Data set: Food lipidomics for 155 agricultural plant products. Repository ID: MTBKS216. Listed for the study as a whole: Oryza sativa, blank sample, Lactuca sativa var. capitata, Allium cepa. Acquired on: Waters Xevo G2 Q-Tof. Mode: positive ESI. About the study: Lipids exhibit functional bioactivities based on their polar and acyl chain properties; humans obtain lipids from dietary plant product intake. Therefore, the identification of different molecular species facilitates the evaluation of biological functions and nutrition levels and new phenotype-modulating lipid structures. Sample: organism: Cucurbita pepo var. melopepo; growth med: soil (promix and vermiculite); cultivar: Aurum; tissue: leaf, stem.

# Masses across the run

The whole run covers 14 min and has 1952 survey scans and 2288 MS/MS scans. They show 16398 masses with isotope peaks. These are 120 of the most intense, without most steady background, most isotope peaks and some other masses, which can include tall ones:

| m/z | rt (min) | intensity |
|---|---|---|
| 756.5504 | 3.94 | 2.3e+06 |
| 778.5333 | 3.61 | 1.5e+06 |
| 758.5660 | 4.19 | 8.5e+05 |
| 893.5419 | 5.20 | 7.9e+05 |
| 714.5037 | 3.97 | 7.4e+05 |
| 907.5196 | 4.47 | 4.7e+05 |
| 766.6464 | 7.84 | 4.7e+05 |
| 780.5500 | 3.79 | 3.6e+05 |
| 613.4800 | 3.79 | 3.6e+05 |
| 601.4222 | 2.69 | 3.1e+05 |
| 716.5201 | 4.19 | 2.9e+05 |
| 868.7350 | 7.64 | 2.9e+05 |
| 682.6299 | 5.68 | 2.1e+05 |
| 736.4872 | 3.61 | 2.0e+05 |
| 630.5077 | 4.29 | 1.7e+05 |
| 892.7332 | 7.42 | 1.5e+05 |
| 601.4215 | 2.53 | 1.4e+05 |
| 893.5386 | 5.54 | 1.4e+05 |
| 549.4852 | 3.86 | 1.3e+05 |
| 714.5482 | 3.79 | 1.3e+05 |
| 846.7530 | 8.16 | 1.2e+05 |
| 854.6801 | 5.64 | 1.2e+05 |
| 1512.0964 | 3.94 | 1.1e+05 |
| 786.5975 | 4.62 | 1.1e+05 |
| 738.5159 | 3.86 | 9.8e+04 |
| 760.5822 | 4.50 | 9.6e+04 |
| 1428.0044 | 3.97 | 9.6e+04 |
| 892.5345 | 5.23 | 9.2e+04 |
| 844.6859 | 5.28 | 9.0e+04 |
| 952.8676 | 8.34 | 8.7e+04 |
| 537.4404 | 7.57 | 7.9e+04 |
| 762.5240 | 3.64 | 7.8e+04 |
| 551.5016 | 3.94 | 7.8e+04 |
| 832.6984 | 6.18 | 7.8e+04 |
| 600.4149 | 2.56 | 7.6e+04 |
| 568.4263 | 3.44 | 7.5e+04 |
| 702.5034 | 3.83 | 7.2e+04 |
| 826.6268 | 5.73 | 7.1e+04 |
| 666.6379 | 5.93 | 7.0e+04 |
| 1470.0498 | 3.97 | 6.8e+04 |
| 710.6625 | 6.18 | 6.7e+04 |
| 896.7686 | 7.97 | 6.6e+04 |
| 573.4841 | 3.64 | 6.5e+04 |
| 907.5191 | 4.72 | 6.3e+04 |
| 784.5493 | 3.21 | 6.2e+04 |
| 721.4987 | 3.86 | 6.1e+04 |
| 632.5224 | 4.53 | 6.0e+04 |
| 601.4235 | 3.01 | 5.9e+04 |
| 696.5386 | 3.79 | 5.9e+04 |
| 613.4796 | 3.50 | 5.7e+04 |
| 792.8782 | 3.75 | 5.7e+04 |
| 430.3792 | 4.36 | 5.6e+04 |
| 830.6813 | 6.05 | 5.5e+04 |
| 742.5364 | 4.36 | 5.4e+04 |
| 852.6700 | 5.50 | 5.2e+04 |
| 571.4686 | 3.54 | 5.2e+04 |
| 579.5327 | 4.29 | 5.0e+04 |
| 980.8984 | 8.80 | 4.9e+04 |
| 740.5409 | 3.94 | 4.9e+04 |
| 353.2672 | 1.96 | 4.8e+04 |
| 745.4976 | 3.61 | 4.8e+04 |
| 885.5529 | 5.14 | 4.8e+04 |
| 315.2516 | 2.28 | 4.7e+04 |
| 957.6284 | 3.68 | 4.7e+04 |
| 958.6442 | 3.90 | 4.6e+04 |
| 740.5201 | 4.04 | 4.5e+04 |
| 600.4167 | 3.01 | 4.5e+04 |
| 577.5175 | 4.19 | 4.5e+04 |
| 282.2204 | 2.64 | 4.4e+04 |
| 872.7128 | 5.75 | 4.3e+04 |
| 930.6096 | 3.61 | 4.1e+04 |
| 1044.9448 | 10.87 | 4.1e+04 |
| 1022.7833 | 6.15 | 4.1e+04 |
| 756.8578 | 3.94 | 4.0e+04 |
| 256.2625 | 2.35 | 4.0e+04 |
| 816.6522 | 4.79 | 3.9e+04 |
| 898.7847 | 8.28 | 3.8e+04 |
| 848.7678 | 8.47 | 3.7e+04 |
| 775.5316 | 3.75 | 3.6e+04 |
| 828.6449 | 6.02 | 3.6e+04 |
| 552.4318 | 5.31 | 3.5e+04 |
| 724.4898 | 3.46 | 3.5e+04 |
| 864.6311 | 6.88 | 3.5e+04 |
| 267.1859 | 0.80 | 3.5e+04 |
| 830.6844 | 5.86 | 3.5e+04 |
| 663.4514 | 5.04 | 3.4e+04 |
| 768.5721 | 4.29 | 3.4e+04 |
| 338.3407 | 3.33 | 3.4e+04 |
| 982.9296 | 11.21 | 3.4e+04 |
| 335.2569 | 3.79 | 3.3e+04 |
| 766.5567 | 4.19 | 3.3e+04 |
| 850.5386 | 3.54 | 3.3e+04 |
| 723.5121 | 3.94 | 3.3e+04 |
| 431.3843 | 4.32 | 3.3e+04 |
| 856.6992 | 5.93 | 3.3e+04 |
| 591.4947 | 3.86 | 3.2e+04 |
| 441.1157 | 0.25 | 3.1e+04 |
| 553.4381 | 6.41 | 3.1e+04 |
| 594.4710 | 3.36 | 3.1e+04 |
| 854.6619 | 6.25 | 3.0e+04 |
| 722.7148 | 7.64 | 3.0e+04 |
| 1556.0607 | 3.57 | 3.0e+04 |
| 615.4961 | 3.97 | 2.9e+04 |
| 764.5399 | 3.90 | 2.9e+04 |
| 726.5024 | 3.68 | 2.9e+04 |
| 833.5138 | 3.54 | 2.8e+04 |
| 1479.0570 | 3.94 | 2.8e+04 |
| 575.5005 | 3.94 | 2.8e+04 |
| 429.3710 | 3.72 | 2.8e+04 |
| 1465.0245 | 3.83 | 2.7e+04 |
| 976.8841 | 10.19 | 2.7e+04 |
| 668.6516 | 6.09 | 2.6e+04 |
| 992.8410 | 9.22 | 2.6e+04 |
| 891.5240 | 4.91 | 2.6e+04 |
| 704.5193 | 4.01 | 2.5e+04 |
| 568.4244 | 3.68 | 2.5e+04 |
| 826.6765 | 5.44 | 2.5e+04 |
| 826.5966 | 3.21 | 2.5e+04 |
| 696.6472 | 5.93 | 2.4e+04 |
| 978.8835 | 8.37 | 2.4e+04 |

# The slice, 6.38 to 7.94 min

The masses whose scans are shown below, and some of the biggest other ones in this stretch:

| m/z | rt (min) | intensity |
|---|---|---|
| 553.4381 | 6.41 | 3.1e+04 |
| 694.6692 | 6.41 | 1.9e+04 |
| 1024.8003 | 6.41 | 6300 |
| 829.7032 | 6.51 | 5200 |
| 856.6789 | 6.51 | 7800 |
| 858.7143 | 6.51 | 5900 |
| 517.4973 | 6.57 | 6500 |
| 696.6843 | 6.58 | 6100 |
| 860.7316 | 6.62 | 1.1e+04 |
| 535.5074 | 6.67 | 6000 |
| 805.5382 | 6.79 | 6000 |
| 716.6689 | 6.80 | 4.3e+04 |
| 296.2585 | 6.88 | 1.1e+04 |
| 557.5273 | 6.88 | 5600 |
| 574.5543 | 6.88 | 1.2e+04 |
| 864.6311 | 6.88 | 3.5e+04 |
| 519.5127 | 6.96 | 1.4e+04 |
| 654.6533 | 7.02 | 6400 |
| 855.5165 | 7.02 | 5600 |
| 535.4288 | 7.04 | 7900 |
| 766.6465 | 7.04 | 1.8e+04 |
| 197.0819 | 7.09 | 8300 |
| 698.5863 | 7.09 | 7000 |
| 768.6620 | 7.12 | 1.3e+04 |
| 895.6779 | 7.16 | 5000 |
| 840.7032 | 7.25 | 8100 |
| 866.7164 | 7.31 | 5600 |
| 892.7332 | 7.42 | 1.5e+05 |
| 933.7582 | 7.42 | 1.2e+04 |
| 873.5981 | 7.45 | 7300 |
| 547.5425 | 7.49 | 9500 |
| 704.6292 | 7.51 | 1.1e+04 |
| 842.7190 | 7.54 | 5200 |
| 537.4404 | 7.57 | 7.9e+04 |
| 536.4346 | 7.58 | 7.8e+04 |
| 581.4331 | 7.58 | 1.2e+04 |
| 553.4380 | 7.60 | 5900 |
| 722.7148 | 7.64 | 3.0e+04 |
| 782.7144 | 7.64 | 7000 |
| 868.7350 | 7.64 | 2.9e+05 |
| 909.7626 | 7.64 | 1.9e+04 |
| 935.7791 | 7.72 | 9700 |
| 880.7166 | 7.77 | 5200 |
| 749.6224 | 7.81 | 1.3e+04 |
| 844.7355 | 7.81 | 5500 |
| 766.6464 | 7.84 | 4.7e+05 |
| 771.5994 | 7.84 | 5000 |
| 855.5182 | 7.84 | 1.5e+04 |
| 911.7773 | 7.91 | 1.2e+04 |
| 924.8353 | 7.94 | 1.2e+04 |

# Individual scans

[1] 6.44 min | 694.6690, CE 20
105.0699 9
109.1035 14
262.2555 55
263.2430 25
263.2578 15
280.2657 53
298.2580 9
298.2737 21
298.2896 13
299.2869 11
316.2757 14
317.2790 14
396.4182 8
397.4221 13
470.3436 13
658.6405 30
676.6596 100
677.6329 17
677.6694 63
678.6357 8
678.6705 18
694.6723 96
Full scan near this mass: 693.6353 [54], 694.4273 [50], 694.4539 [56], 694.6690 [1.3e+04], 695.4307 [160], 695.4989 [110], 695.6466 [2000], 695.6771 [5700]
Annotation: Likely formula C44H87NO4 ([M+H]+, ion C44H88NO4+).
Peaks:
- 105.0699 = C8H9+
- 262.2555 = C18H32N+
- 280.2657 = C18H34NO+
- 298.2737 = C18H36NO2+
- 396.4182 = C26H54NO+
- 676.6596 = C44H86NO3+ loss of H2O
- 694.6723 = precursor

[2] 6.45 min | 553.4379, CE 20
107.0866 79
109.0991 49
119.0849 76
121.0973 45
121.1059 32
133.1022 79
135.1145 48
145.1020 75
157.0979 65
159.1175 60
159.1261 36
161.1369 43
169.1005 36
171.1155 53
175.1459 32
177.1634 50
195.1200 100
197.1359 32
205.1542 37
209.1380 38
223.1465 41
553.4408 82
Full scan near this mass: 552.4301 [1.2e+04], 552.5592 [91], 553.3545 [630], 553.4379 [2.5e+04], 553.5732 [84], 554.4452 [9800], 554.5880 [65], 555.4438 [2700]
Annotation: Tentative composition C40H57O+. A better scan would help confirm this. Much of the strong signal is not assigned to this ion.

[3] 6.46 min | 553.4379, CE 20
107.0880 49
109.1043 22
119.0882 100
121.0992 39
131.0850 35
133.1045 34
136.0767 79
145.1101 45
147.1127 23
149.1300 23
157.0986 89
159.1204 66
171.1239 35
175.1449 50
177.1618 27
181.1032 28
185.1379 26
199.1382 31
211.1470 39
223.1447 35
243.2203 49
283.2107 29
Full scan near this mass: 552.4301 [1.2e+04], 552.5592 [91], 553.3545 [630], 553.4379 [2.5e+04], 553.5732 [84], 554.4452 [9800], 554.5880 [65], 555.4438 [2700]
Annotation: Tentative composition C40H57O+. A better scan would help confirm this. Much of the strong signal is not assigned to this ion.

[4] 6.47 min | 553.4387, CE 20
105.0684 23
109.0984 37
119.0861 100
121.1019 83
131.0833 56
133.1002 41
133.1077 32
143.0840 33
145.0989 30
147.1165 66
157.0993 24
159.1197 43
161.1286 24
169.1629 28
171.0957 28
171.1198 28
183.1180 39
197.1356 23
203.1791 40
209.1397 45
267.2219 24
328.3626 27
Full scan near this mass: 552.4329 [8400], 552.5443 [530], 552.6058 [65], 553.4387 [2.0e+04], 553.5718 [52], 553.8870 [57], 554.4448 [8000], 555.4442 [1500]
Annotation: Tentative composition C40H57O+. Much of the strong signal is not assigned to this ion.

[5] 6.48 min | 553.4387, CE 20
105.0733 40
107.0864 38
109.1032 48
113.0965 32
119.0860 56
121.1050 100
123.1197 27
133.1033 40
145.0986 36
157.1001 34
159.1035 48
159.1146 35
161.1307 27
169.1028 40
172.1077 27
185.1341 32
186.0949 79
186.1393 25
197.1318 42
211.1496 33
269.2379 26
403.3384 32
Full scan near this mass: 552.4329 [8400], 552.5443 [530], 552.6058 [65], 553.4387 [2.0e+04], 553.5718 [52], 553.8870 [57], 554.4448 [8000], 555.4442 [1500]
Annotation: Tentative composition C40H57O+. A better scan would help confirm this. Much of the strong signal is not assigned to this ion.

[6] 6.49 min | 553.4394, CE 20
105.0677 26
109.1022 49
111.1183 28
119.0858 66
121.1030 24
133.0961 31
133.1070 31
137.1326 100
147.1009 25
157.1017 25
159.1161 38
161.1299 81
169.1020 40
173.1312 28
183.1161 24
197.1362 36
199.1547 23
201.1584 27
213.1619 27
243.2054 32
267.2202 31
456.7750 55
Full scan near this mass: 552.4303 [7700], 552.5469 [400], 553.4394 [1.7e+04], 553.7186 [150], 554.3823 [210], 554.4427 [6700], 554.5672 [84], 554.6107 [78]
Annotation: Tentative composition C40H57O+. A better scan would help confirm this. Much of the strong signal is not assigned to this ion.

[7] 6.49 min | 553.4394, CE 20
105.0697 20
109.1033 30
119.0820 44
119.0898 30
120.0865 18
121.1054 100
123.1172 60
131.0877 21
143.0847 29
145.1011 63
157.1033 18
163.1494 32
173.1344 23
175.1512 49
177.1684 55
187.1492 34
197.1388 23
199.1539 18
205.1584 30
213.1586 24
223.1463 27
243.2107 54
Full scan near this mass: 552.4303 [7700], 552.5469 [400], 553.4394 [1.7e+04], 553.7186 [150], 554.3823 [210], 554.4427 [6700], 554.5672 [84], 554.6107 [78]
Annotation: Tentative composition C40H57O+. Much of the strong signal is not assigned to this ion.

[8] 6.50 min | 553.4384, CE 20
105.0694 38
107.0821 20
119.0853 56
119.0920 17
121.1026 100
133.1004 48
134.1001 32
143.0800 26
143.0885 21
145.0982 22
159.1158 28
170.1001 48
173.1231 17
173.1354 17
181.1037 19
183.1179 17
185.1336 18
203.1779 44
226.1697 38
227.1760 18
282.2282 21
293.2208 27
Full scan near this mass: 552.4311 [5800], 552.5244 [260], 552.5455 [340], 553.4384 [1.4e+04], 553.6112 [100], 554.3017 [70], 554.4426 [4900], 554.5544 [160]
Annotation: Tentative composition C40H57O+. A better scan would help confirm this.

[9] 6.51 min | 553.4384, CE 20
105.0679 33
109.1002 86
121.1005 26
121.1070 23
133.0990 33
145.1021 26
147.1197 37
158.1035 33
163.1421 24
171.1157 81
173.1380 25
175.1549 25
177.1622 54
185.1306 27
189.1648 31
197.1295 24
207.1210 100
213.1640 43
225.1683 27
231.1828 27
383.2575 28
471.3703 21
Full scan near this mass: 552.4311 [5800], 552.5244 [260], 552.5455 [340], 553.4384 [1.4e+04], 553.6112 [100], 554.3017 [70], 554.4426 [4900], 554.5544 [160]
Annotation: Tentative composition C40H57O+. A better scan would help confirm this. Much of the strong signal is not assigned to this ion.

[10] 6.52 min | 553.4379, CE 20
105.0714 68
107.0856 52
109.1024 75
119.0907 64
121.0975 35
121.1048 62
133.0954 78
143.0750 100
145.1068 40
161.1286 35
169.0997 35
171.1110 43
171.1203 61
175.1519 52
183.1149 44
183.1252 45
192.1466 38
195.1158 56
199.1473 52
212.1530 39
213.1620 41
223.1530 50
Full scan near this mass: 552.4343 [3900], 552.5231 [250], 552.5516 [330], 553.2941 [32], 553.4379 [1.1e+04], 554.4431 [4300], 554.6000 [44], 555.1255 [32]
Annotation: Tentative composition C40H57O+. Much of the strong signal is not assigned to this ion.

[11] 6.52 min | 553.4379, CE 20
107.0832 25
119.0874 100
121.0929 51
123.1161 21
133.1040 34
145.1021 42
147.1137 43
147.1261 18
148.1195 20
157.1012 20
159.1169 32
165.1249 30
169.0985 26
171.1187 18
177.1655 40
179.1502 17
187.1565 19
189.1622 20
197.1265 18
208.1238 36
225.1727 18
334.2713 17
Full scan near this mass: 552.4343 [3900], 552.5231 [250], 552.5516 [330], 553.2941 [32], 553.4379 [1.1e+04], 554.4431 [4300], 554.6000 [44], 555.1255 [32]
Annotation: Tentative composition C40H57O+. A better scan would help confirm this. Much of the strong signal is not assigned to this ion.

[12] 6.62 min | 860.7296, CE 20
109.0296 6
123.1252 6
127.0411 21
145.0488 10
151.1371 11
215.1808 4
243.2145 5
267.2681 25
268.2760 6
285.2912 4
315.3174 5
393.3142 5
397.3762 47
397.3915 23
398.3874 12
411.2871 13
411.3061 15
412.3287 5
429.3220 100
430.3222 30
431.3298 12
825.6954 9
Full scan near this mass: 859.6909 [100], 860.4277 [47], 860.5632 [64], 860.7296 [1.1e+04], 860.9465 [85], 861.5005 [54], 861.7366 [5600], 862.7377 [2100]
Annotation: Tentative composition C53H98NO7+.
Peaks:
- 109.0296 = C6H5O2+
- 145.0488 = C6H9O4+
- 215.1808 = C16H23+
- 267.2681 = C18H35O+
- 393.3142 = C28H41O+
- 411.2871 = C27H39O3+
- 429.3220 = C24H45O6+
- 431.3298 = C31H43O+
- 825.6954 = C53H93O6+ loss of H2O + NH3

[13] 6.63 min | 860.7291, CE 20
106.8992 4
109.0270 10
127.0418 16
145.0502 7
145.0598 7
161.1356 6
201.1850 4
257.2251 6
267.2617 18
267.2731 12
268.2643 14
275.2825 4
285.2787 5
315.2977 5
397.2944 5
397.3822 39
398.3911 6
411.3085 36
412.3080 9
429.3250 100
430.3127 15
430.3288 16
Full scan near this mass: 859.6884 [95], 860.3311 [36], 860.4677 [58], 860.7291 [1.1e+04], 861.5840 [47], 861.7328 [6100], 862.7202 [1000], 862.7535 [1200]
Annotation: Tentative composition C53H98NO7+. Likely class: Steroids and steroid derivatives.
Peaks:
- 109.0270 = C6H5O2+
- 145.0502 = C6H9O4+
- 201.1850 = C12H25O2+
- 257.2251 = C19H29+
- 268.2643 = C17H34NO+
- 285.2787 = C18H37O2+
- 397.2944 = C23H41O5+
- 397.3822 = C29H49+
- 412.3080 = C23H42NO5+

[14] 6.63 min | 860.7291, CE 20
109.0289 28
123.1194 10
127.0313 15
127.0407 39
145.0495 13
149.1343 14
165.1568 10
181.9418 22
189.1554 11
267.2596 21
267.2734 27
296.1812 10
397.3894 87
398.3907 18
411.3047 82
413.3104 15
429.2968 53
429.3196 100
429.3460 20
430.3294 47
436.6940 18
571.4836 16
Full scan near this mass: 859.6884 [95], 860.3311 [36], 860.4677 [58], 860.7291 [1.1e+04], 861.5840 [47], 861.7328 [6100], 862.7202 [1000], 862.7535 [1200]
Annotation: Tentative composition C53H98NO7+.
Peaks:
- 109.0289 = C6H5O2+
- 127.0407 = C6H7O3+
- 145.0495 = C6H9O4+
- 149.1343 = C11H17+
- 411.3047 = C31H39+
- 429.2968 = C27H41O4+
- 430.3294 = C27H44NO3+

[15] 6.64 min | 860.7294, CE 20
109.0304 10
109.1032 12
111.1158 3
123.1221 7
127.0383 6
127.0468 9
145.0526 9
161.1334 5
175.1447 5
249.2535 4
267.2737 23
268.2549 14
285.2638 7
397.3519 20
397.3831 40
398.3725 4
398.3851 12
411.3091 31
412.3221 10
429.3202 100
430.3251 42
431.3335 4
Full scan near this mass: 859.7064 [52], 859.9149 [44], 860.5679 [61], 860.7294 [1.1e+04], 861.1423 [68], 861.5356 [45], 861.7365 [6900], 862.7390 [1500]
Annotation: Likely CCCCCCCCCCCCCCCCCC(=O)OCC1OC(OC2CCC3(C)C(=CCC4C3CCC3(C)C(C(C)CCC(CC)C(C)C)CCC43)C2)C(O)C(O)C1O or a close isomer (C53H94O7, [M+NH4]+).
Peaks:
- 127.0383 = C6H7O3+
- 161.1334 = C12H17+
- 397.3831 = C29H49+
- 412.3221 = C27H42NO2+
- 429.3202 = C24H45O6+
Chance of each structure for C53H94O7 [M+NH4]+:
- CCCCCCCCCCCCCCCCCC(=O)OCC1OC(OC2CCC3(C)C(=CCC4C3CCC3(C)C(C(C)CCC(CC)C(C)C)CCC43)C2)C(O)C(O)C1O: 0.43
- something else: 0.57

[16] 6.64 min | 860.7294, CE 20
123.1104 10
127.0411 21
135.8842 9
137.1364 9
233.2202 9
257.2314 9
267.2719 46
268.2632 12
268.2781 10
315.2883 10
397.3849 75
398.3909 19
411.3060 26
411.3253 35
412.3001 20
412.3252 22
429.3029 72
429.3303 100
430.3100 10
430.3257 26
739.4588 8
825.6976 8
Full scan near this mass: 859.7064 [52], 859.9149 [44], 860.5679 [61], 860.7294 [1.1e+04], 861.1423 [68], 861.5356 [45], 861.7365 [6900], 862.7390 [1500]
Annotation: Tentative composition C53H98NO7+. A better scan would help confirm this.
Peaks:
- 268.2632 = C17H34NO+
- 315.2883 = C19H39O3+
- 397.3849 = C29H49+
- 411.3253 = C28H43O2+
- 412.3001 = C30H38N+
- 412.3252 = C27H42NO2+
- 430.3100 = C30H40NO+
- 825.6976 = C53H93O6+ loss of H2O + NH3

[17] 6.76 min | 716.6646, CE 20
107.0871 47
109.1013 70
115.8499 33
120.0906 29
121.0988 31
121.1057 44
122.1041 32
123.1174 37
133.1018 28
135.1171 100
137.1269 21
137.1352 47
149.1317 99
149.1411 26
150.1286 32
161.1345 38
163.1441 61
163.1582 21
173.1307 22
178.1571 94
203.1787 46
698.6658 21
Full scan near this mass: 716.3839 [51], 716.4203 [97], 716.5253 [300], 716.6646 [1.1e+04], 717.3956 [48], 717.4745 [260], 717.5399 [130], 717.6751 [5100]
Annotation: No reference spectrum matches. No formula scored well. Low-mass fragments fit 150.1286 C10H16N+, 149.1411 C5H17N4O+, 123.1174 C9H15+, 107.0871 C8H11+.

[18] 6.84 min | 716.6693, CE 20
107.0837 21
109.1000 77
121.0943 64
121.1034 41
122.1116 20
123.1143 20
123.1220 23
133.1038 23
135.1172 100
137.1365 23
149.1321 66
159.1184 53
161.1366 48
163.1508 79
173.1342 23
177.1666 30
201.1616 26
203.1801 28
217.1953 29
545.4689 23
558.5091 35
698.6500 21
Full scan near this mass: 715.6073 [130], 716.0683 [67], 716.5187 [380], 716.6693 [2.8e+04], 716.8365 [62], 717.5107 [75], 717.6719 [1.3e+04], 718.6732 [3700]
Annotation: Tentative composition C50H86NO+. Much of the strong signal is not assigned to this ion.

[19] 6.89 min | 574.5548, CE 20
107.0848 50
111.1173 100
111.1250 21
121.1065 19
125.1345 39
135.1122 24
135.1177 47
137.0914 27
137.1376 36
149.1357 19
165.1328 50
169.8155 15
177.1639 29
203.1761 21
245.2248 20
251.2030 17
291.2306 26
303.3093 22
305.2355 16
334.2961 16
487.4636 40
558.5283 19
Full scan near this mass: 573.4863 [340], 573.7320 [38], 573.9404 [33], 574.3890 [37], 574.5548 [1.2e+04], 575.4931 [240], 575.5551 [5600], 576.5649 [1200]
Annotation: Tentative composition C38H72NO2+. Much of the strong signal is not assigned to this ion.

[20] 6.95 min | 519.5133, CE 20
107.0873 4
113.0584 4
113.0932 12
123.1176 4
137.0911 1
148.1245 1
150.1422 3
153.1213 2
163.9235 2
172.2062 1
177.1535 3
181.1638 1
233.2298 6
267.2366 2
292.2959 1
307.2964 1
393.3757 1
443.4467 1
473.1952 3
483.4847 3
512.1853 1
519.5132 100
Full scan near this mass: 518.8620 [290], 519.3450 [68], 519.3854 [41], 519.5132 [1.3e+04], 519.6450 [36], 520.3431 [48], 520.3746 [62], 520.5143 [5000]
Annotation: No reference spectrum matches. No formula scored well. Low-mass fragments fit 172.2062 C11H26N+, 123.1176 C9H15+, 107.0873 C8H11+.

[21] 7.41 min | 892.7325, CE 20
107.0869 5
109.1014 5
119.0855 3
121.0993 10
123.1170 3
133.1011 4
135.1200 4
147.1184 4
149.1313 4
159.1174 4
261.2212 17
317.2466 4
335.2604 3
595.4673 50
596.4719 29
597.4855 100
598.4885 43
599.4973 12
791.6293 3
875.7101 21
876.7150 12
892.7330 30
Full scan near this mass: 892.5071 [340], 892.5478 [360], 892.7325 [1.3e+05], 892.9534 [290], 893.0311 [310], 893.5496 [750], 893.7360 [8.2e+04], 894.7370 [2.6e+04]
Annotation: The ion is C57H98NO6+. Likely class: Glycerolipids.
Peaks:
- 107.0869 = C8H11+
- 109.1014 = C8H13+
- 133.1011 = C10H13+
- 147.1184 = C11H15+
- 159.1174 = C12H15+
- 261.2212 = C18H29O+
- 317.2466 = C21H33O2+
- 595.4673 = C39H63O4+
- 596.4719 = C38H62NO4+
- 597.4855 = C39H65O4+
- 599.4973 = C39H67O4+
- 875.7101 = C57H95O6+ loss of NH3
- 876.7150 = C56H94NO6+ loss of CH4
- 892.7330 = precursor

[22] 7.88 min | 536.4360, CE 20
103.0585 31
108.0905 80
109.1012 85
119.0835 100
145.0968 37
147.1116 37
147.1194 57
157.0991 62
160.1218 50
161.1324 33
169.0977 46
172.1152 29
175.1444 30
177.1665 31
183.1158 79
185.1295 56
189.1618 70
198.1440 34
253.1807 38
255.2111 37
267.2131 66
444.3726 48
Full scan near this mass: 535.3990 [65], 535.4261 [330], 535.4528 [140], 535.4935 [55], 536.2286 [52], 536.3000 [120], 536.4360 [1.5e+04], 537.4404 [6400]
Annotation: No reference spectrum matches. No formula scored well. Low-mass fragments fit 147.1116 C6H15N2O2+.

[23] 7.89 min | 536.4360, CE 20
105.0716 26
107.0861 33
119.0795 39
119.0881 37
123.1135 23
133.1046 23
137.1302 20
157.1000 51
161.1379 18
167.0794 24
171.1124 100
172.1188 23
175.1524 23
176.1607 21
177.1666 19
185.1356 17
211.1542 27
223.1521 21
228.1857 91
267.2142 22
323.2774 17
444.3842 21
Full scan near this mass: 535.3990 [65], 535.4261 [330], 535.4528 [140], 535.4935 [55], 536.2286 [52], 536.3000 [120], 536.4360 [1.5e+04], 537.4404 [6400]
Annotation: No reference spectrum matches. No formula scored well. Low-mass fragments fit 107.0861 C8H11+.

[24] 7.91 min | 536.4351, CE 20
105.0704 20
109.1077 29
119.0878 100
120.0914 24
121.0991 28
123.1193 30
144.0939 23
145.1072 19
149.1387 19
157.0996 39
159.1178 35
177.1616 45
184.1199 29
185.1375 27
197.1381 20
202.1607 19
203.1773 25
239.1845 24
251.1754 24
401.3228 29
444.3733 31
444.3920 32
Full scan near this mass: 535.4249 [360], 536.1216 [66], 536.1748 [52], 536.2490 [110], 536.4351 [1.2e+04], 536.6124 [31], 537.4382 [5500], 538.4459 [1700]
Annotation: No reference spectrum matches. No formula scored well. Low-mass fragments fit 149.1387 C5H17N4O+, 105.0704 C8H9+.

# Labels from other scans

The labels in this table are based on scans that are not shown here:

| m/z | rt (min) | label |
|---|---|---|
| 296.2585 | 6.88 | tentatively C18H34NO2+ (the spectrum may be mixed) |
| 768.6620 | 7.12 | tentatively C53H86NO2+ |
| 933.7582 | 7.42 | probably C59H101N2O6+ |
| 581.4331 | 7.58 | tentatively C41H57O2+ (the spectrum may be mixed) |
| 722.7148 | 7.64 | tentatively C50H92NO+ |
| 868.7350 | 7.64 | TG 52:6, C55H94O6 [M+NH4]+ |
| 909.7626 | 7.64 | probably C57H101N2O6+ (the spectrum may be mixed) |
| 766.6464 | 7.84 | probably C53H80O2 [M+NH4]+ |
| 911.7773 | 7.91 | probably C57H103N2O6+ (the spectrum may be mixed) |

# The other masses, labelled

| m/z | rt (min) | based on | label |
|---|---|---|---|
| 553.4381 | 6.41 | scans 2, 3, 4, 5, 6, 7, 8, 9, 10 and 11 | tentatively C40H57O+ (the spectrum may be mixed) |
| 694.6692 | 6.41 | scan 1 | probably C44H87NO4 [M+H]+ |
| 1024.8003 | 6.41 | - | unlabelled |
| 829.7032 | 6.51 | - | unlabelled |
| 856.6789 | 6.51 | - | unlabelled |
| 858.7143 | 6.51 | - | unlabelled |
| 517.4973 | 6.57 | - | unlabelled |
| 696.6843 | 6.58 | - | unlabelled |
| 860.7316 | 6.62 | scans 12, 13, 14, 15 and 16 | likely CCCCCCCCCCCCCCCCCC(=O)OCC1OC(OC2CCC3(C)C(=CCC4C3CCC3(C)C(C(C)CCC(CC)C(C)C)CCC43)C2)C(O)C(O)C1O or an isomer, C53H94O7 [M+NH4]+ |
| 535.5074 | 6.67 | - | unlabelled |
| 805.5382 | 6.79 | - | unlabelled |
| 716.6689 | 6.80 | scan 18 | tentatively C50H86NO+ (the spectrum may be mixed) |
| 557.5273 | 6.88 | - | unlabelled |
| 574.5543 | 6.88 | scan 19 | tentatively C38H72NO2+ (the spectrum may be mixed) |
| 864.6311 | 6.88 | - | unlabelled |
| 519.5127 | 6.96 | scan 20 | unlabelled |
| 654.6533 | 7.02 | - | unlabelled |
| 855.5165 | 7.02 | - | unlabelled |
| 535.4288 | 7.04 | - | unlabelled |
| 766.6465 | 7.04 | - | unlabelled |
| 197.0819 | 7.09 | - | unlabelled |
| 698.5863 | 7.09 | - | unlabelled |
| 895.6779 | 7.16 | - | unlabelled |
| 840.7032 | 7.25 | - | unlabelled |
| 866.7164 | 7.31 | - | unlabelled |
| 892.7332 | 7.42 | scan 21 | C57H98NO6+ |
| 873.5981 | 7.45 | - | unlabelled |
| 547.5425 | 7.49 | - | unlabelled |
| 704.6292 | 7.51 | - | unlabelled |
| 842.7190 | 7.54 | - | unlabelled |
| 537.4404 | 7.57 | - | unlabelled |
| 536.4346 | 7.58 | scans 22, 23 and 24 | unlabelled |
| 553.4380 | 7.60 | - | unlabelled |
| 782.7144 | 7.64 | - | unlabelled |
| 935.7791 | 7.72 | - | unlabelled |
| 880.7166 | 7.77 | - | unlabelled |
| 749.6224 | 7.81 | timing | probably [M+H]+ of the molecule that gives 766.6464 (C53H80O2) |
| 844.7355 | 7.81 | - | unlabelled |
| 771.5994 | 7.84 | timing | probably [M+Na]+ of the molecule that gives 766.6464 (C53H80O2) |
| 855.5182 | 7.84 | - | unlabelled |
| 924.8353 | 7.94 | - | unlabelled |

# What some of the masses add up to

- At 7.84 min, 3 masses probably come from one molecule, C53H80O2: 766.6464 [M+NH4]+, 749.6224 [M+H]+ and 771.5994 [M+Na]+.